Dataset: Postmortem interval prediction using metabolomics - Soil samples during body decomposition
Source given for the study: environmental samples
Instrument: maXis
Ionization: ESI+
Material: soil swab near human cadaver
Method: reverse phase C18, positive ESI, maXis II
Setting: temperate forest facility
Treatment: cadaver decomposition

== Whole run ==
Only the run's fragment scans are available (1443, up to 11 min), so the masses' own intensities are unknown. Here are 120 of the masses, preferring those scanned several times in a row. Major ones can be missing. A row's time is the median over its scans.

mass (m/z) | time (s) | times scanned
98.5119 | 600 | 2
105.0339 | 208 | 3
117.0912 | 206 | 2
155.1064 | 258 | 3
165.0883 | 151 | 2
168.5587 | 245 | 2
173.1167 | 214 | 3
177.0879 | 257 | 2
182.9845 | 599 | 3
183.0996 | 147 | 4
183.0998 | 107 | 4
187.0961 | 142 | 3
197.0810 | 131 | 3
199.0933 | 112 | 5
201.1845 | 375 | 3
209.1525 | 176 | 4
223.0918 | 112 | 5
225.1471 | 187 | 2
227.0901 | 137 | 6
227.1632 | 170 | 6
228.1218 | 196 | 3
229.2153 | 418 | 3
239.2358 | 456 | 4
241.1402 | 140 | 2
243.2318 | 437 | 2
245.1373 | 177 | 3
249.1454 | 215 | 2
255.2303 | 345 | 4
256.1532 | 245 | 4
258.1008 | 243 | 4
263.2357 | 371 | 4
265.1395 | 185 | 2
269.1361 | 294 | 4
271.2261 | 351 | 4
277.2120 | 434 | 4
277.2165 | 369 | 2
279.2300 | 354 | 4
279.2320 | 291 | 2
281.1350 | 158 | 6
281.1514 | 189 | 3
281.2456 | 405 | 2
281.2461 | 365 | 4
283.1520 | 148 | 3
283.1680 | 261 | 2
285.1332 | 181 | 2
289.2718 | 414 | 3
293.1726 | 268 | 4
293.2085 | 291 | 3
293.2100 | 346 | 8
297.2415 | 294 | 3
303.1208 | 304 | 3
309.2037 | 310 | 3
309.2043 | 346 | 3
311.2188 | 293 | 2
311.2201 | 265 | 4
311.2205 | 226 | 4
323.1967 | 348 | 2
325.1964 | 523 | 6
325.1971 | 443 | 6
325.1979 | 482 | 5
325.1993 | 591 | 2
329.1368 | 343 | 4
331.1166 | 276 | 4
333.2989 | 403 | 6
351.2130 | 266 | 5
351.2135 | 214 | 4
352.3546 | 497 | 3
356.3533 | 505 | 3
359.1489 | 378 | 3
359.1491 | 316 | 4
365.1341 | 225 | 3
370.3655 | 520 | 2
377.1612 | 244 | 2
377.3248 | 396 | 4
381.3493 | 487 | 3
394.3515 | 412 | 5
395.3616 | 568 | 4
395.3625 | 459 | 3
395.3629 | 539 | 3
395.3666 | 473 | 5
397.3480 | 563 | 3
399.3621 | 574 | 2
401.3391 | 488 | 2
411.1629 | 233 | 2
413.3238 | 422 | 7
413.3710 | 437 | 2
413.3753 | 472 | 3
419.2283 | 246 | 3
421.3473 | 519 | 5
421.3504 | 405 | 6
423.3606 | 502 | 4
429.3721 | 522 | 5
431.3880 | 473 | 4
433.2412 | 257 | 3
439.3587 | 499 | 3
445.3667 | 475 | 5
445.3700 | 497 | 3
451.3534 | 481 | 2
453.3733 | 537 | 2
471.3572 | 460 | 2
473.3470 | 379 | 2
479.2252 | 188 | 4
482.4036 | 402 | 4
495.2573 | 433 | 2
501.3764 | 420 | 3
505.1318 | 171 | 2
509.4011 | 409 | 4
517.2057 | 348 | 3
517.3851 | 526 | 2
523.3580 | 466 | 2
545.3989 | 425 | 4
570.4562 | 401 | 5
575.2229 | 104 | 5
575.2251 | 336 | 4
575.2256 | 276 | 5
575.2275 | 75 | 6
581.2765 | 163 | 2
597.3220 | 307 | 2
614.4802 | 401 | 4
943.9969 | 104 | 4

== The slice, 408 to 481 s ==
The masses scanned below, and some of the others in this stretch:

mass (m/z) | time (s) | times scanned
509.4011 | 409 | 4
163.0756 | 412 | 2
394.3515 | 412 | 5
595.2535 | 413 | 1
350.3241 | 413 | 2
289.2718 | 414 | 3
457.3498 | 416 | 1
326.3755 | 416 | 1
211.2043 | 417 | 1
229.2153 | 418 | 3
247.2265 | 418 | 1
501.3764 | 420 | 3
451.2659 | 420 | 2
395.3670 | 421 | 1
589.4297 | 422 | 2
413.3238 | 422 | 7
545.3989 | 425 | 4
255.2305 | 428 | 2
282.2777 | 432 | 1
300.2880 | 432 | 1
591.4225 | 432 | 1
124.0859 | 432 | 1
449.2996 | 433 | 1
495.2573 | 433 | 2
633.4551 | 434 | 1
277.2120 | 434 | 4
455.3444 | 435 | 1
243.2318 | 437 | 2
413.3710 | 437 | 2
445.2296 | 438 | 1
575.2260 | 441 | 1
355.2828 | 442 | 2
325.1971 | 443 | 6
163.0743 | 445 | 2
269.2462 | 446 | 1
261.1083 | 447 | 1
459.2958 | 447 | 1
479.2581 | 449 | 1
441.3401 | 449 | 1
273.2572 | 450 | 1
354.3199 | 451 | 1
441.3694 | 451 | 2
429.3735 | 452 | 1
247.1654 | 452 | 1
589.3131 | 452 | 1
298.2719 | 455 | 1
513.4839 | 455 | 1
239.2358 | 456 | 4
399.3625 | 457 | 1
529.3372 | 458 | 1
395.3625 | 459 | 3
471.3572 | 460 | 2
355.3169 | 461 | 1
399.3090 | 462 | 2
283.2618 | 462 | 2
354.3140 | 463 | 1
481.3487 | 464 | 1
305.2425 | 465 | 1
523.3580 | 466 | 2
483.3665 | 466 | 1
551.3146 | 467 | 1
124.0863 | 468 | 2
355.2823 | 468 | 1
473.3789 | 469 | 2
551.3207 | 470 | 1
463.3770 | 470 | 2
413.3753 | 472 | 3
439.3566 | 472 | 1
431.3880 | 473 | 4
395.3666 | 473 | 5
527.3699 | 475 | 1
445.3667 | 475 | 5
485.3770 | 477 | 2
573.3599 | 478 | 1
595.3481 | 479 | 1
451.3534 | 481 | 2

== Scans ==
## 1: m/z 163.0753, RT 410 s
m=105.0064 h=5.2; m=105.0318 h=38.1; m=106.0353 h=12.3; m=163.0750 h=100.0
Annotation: Ion C10H11O2+, likely [M+H]+ of C10H10O2; structure open.
Chance of each structure for C10H10O2 [M+H]+: Allyl benzoate, C=CCOC(=O)c1ccccc1 (35%); Benzoylacetone, CC(=O)CC(=O)c1ccccc1 (10%); 1-(7-methoxycyclohepta-1,3,4,6-tetraen-1-yl)ethanone, COC1=CC=C=CC=C1C(C)=O (7%); not listed (48%)

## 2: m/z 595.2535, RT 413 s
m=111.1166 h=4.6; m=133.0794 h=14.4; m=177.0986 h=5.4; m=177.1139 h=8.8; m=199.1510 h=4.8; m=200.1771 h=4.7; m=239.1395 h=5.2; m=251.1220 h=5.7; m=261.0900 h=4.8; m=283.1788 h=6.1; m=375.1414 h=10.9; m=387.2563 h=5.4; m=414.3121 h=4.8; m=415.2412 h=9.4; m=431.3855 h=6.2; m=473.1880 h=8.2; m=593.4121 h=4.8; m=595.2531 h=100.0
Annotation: Fragments with one fitting formula: 111.1166 C8H15+.

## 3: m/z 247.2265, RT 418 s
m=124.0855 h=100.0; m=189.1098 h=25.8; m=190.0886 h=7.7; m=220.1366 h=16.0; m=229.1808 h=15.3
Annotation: Tentative composition C14H31O3+. Another ion of the same compound would help confirm this. Some main peaks are unassigned, so the spectrum may be mixed.

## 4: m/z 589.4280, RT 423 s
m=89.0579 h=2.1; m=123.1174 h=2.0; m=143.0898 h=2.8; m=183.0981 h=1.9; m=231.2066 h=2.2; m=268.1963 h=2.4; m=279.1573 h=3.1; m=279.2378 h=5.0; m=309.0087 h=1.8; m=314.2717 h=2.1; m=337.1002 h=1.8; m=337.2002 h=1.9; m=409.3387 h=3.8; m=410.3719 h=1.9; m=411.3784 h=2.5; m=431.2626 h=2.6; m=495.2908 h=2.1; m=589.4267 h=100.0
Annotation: Fragments with one fitting formula: 123.1174 C9H15+, 89.0579 C4H9O2+.

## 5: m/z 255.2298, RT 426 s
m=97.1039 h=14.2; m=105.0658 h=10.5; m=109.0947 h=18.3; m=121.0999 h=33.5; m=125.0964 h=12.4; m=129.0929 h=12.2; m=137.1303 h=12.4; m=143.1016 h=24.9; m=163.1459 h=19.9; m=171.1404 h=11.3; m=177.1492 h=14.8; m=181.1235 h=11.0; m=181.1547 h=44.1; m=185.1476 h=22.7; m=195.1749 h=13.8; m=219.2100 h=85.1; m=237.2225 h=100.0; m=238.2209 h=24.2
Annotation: Losses from the precursor: 2 H2O to 219.2100. Fragments: 237.2225 C16H29O+, 219.2100 C16H27+, 195.1749 C13H23O+, 121.0999 C9H13+. Composition C16H31O2+; not identified further.

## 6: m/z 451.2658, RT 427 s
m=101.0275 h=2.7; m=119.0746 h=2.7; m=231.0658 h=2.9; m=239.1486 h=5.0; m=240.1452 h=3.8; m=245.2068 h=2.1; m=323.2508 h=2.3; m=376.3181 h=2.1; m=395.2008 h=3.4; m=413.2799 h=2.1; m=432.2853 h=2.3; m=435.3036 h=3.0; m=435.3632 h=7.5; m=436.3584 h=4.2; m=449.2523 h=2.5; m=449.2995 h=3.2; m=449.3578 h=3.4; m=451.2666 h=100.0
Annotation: Losses from the precursor: C4H8 to 395.2008. Composition C23H40NaO7+; not identified further. Another ion of the same compound would help confirm this.

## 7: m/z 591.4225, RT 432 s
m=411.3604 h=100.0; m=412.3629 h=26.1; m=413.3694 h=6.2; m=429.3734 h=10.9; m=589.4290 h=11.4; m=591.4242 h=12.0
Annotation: Fragments: 429.3734 C29H49O2+, 411.3604 C29H47O+. Ion C35H59O7+, likely [M+H]+ of C35H58O7; structure open.
Chance of each structure for C35H58O7 [M+H]+: CCC(CCC(C)C1CCC2C3C(=O)C=C4CC(OC5OC(CO)C(O)C(O)C5O)CCC4(C)C3CCC12C)C(C)C (47%); not listed (53%)

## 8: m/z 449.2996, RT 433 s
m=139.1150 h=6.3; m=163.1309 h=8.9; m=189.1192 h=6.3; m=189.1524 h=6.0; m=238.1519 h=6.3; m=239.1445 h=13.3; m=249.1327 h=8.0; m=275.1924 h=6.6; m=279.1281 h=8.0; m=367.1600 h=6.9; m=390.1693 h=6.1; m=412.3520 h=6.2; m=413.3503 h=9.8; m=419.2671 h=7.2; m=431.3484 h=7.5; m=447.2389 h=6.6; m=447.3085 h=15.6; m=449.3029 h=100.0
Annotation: Fragments with one fitting formula: 163.1309 C8H19O3+.

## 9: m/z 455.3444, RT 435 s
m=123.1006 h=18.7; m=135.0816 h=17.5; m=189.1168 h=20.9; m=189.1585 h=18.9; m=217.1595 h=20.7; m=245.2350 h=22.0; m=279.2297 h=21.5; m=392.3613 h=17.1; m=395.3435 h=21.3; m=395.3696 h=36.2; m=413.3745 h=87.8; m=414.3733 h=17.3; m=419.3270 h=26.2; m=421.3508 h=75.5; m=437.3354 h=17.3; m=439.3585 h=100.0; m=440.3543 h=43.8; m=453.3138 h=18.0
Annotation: Losses from the precursor: H2O to 437.3354, 2 H2O to 419.3270.

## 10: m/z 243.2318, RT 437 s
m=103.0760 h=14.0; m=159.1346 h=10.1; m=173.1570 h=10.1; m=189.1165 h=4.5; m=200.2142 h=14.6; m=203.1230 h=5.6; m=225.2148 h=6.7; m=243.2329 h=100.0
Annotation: Ion C15H31O2+, likely [M+H]+ of C15H30O2; structure open.

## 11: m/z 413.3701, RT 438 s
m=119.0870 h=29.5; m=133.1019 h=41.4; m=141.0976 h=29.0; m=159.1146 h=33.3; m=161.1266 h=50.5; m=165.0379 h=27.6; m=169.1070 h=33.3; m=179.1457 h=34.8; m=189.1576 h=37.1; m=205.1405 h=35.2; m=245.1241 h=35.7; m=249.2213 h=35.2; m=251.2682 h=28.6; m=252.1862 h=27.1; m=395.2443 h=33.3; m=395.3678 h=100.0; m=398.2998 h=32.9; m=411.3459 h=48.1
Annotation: Unassigned.

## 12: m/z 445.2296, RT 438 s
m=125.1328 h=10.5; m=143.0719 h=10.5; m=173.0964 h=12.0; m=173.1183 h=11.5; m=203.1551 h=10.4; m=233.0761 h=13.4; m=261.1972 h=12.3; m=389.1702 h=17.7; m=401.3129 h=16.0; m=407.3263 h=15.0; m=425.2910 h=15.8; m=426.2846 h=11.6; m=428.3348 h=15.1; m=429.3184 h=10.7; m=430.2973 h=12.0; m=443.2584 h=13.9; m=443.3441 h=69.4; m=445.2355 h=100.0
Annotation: Losses from the precursor: C4H8 to 389.1702. Fragments with one fitting formula: 125.1328 C9H17+.

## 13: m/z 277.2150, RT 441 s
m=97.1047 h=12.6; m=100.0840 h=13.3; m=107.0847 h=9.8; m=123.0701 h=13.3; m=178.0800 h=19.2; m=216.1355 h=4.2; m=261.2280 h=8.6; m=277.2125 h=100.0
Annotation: Tentative composition C18H29O2+. This scan alone may not settle the call.

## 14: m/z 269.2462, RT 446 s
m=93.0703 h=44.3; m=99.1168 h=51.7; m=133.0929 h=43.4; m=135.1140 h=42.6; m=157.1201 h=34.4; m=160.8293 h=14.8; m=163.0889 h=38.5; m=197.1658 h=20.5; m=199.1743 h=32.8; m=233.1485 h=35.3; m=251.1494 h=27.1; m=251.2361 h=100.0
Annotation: Losses from the precursor: H2O to 251.2361. Assigned ions: 251.2361 C17H31O+, 99.1168 C7H15+, 93.0703 C7H9+. Ion C17H33O2+, likely [M+H]+ of C17H32O2; structure open.

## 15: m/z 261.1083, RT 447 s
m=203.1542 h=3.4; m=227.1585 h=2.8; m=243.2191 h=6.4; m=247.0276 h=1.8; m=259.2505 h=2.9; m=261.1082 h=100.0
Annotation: Tentative composition C13H18NaO4+. Another ion of the same compound would help confirm this.

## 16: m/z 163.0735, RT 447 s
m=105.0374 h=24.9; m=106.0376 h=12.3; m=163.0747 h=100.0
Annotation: Composition C10H11O2+; not identified further. This scan alone may not settle the call.

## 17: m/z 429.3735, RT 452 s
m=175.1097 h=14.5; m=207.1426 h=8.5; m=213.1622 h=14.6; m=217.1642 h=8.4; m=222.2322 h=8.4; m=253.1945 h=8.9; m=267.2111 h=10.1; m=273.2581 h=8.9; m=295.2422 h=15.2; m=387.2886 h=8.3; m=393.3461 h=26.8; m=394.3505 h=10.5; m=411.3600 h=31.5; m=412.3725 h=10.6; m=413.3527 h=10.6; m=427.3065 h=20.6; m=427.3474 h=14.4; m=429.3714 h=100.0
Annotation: Fragments: 411.3600 C29H47O+, 273.2581 C20H33+, 213.1622 C16H21+, 175.1097 C12H15O+. Tentative composition C29H49O2+.

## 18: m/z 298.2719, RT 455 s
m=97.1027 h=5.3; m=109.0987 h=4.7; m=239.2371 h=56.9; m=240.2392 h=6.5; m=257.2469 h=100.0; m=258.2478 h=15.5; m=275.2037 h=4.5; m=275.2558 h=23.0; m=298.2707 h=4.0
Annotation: Composition C18H36NO2+; not identified further. This scan alone may not settle the call.

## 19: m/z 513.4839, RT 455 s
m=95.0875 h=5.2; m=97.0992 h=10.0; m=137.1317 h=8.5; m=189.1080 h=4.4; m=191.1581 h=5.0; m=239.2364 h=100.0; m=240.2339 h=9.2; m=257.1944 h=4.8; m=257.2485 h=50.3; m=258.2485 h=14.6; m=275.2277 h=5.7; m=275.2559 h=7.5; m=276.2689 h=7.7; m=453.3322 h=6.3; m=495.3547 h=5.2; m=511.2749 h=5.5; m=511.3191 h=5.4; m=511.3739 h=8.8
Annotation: Tentative composition C32H65O4+. This scan alone may not settle the call.

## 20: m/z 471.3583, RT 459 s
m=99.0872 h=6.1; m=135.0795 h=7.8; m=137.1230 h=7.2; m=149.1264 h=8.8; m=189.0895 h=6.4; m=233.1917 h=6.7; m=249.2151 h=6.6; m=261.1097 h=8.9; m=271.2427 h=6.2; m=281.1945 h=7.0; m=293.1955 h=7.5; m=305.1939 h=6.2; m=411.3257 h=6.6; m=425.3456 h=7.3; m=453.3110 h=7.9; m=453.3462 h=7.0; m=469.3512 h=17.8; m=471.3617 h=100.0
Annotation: Losses from the precursor: H2O to 453.3462. Tentative composition C29H47N2O3+. Another ion of the same compound would help confirm this.

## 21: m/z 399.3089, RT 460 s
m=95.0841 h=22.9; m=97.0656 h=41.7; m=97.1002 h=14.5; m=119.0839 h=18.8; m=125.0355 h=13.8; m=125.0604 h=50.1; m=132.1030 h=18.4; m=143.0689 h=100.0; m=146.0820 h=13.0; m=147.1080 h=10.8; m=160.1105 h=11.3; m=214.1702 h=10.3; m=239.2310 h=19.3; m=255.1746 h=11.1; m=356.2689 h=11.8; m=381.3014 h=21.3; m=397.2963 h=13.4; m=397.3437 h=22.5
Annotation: Losses from the precursor: H2O to 381.3014. Fragments with one fitting formula: 97.1002 C7H13+.

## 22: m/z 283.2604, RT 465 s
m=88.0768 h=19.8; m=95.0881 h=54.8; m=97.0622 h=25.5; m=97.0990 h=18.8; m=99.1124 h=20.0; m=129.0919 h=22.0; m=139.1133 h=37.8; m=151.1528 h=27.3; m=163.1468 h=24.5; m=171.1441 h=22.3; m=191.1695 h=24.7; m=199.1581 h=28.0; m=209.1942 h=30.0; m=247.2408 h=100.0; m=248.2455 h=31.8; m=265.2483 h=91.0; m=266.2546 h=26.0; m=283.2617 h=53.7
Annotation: Losses from the precursor: H2O to 265.2483, 2 H2O to 247.2408. Fragment formulas: 247.2408 C18H31+, 139.1133 C9H15O+, 129.0919 C7H13O2+. Tentative composition C18H35O2+. Some main peaks are unassigned, so the spectrum may be mixed.

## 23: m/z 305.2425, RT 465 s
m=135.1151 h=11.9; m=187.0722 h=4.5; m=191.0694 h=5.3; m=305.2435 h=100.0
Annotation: Tentative composition C18H34NaO2+. Another ion of the same compound would help confirm this.

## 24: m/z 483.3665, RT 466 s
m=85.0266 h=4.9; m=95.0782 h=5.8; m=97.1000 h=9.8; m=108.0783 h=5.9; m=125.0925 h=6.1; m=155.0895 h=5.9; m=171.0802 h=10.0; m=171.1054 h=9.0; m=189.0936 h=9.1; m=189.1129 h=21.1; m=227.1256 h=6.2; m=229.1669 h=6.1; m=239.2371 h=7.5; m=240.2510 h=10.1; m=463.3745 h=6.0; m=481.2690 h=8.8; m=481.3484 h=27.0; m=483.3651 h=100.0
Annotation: Tentative composition C28H51O6+. Another ion of the same compound would help confirm this.

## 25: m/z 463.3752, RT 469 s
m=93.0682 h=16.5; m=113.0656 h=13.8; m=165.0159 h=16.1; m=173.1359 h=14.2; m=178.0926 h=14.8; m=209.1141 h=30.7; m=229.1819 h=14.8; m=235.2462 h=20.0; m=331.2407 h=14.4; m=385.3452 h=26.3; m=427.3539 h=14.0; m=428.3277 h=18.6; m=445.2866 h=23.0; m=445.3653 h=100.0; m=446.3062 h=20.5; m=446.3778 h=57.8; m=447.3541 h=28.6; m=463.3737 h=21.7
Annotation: Losses from the precursor: H2O to 445.3653, 2 H2O to 427.3539. Tentative composition C29H51O4+. This scan alone may not settle the call. Some main peaks are unassigned, so the spectrum may be mixed.

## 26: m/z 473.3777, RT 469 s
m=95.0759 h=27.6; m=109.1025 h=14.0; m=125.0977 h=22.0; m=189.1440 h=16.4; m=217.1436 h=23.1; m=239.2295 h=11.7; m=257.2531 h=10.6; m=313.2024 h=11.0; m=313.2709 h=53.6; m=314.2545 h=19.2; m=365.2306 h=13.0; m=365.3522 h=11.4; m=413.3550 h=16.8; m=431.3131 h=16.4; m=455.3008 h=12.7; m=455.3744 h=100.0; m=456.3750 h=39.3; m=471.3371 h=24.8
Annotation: Losses from the precursor: C2H4O2 to 413.3550. Composition C27H53O6+; not identified further. This scan alone may not settle the call. Some main peaks are unassigned, so the spectrum may be mixed.

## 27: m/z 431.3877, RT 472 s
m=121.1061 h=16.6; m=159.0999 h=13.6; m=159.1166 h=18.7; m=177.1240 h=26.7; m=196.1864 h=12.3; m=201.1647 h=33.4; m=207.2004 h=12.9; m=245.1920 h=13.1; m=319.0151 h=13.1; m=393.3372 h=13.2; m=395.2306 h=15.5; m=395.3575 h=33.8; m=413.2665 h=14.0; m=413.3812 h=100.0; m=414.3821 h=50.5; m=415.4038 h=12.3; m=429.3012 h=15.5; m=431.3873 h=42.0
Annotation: Losses from the precursor: H2O to 413.3812. Fragments: 413.3812 C29H49O+, 201.1647 C15H21+. Tentative composition C29H51O2+.

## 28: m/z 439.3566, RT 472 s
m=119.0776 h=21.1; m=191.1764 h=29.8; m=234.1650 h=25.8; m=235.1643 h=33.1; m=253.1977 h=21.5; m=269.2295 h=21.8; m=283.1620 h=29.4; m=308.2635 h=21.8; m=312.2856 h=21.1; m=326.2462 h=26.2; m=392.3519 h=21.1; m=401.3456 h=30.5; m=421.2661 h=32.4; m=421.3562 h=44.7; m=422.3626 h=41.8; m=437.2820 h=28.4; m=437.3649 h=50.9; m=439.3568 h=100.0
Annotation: Tentative composition C30H47O2+. This scan alone may not settle the call. Some main peaks are unassigned, so the spectrum may be mixed.

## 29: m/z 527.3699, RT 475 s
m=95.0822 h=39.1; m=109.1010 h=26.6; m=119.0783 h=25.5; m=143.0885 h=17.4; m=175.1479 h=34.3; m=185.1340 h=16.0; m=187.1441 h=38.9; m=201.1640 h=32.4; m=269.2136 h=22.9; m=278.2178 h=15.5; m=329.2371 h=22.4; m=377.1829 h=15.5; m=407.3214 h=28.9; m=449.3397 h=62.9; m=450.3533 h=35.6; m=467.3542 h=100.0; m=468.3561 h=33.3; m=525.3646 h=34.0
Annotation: Losses from the precursor: C2H4O2 to 467.3542. Peaks explained: 467.3542 C31H47O3+, 449.3397 C31H45O2+, 269.2136 C16H29O3+, 201.1640 C15H21+, 175.1479 C13H19+, 109.1010 C8H13+. Tentative composition C33H51O5+.

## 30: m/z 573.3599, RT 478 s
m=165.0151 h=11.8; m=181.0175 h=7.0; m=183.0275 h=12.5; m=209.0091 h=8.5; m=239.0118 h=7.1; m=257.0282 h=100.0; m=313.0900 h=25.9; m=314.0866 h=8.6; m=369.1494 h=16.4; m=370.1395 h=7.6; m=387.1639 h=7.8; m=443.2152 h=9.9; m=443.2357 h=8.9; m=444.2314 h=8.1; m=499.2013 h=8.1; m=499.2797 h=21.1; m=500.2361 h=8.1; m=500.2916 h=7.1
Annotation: Tentative composition C30H53O10+. This scan alone may not settle the call.

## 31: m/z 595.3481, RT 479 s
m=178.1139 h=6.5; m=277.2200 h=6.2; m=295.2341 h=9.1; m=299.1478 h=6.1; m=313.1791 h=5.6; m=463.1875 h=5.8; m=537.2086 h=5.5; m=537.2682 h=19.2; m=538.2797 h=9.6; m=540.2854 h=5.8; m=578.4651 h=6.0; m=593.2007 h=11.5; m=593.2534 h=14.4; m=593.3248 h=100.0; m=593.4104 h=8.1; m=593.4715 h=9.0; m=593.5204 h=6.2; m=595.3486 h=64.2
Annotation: Tentative composition C30H52NaO10+. Another ion of the same compound would help confirm this.

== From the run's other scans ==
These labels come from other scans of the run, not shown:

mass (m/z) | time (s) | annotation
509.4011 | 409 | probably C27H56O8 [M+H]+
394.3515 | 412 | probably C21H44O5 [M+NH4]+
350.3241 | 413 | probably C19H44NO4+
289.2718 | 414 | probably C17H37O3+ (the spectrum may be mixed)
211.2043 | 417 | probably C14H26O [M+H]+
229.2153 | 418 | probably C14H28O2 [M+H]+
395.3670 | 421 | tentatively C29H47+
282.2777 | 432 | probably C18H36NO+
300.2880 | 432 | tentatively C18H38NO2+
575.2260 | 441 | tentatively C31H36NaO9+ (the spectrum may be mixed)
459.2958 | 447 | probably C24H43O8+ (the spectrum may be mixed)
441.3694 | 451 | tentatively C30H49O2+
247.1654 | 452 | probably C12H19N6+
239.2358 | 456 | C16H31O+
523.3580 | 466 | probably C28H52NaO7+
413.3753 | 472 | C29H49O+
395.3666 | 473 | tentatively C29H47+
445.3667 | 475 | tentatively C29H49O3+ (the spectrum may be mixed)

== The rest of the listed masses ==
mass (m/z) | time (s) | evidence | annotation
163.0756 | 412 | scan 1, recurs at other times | probably C10H10O2 [M+H]+ (perhaps background, or a peak's tail)
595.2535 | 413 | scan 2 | not assigned
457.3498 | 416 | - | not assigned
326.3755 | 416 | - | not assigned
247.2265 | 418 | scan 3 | tentatively C14H31O3+ (the spectrum may be mixed)
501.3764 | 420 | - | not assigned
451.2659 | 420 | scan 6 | probably C23H40NaO7+
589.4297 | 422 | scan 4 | not assigned
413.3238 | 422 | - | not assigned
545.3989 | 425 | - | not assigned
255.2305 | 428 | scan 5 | probably C16H31O2+
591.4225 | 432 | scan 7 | probably C35H58O7 [M+H]+
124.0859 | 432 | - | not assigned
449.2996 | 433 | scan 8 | not assigned
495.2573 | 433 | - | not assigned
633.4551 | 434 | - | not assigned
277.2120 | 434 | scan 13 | tentatively C18H29O2+
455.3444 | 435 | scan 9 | not assigned
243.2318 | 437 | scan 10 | probably C15H30O2 [M+H]+
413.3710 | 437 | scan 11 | not assigned
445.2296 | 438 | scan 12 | not assigned
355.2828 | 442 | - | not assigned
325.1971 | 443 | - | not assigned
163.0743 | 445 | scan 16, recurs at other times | probably C10H11O2+ (perhaps background, or a peak's tail)
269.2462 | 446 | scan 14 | probably C17H32O2 [M+H]+
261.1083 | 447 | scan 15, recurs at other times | tentatively C13H18NaO4+ (perhaps background, or a peak's tail)
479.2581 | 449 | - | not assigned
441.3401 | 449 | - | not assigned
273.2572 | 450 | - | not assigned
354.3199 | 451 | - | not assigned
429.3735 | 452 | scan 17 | tentatively C29H49O2+
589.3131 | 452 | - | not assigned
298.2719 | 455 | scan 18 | probably C18H36NO2+
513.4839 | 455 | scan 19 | tentatively C32H65O4+
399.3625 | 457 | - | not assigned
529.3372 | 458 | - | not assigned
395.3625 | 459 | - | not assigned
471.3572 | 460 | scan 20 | tentatively C29H47N2O3+
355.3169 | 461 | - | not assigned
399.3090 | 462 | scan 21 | not assigned
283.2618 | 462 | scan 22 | tentatively C18H35O2+ (the spectrum may be mixed)
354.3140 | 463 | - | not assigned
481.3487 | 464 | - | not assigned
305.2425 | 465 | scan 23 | tentatively C18H34NaO2+
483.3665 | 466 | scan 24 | tentatively C28H51O6+
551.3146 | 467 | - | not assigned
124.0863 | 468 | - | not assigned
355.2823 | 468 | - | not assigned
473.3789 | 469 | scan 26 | probably C27H53O6+ (the spectrum may be mixed)
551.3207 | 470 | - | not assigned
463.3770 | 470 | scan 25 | tentatively C29H51O4+ (the spectrum may be mixed)
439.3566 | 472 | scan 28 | tentatively C30H47O2+ (the spectrum may be mixed)
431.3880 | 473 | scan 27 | tentatively C29H51O2+
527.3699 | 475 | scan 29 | tentatively C33H51O5+
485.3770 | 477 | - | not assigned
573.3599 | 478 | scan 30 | tentatively C30H53O10+
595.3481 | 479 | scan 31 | tentatively C30H52NaO10+
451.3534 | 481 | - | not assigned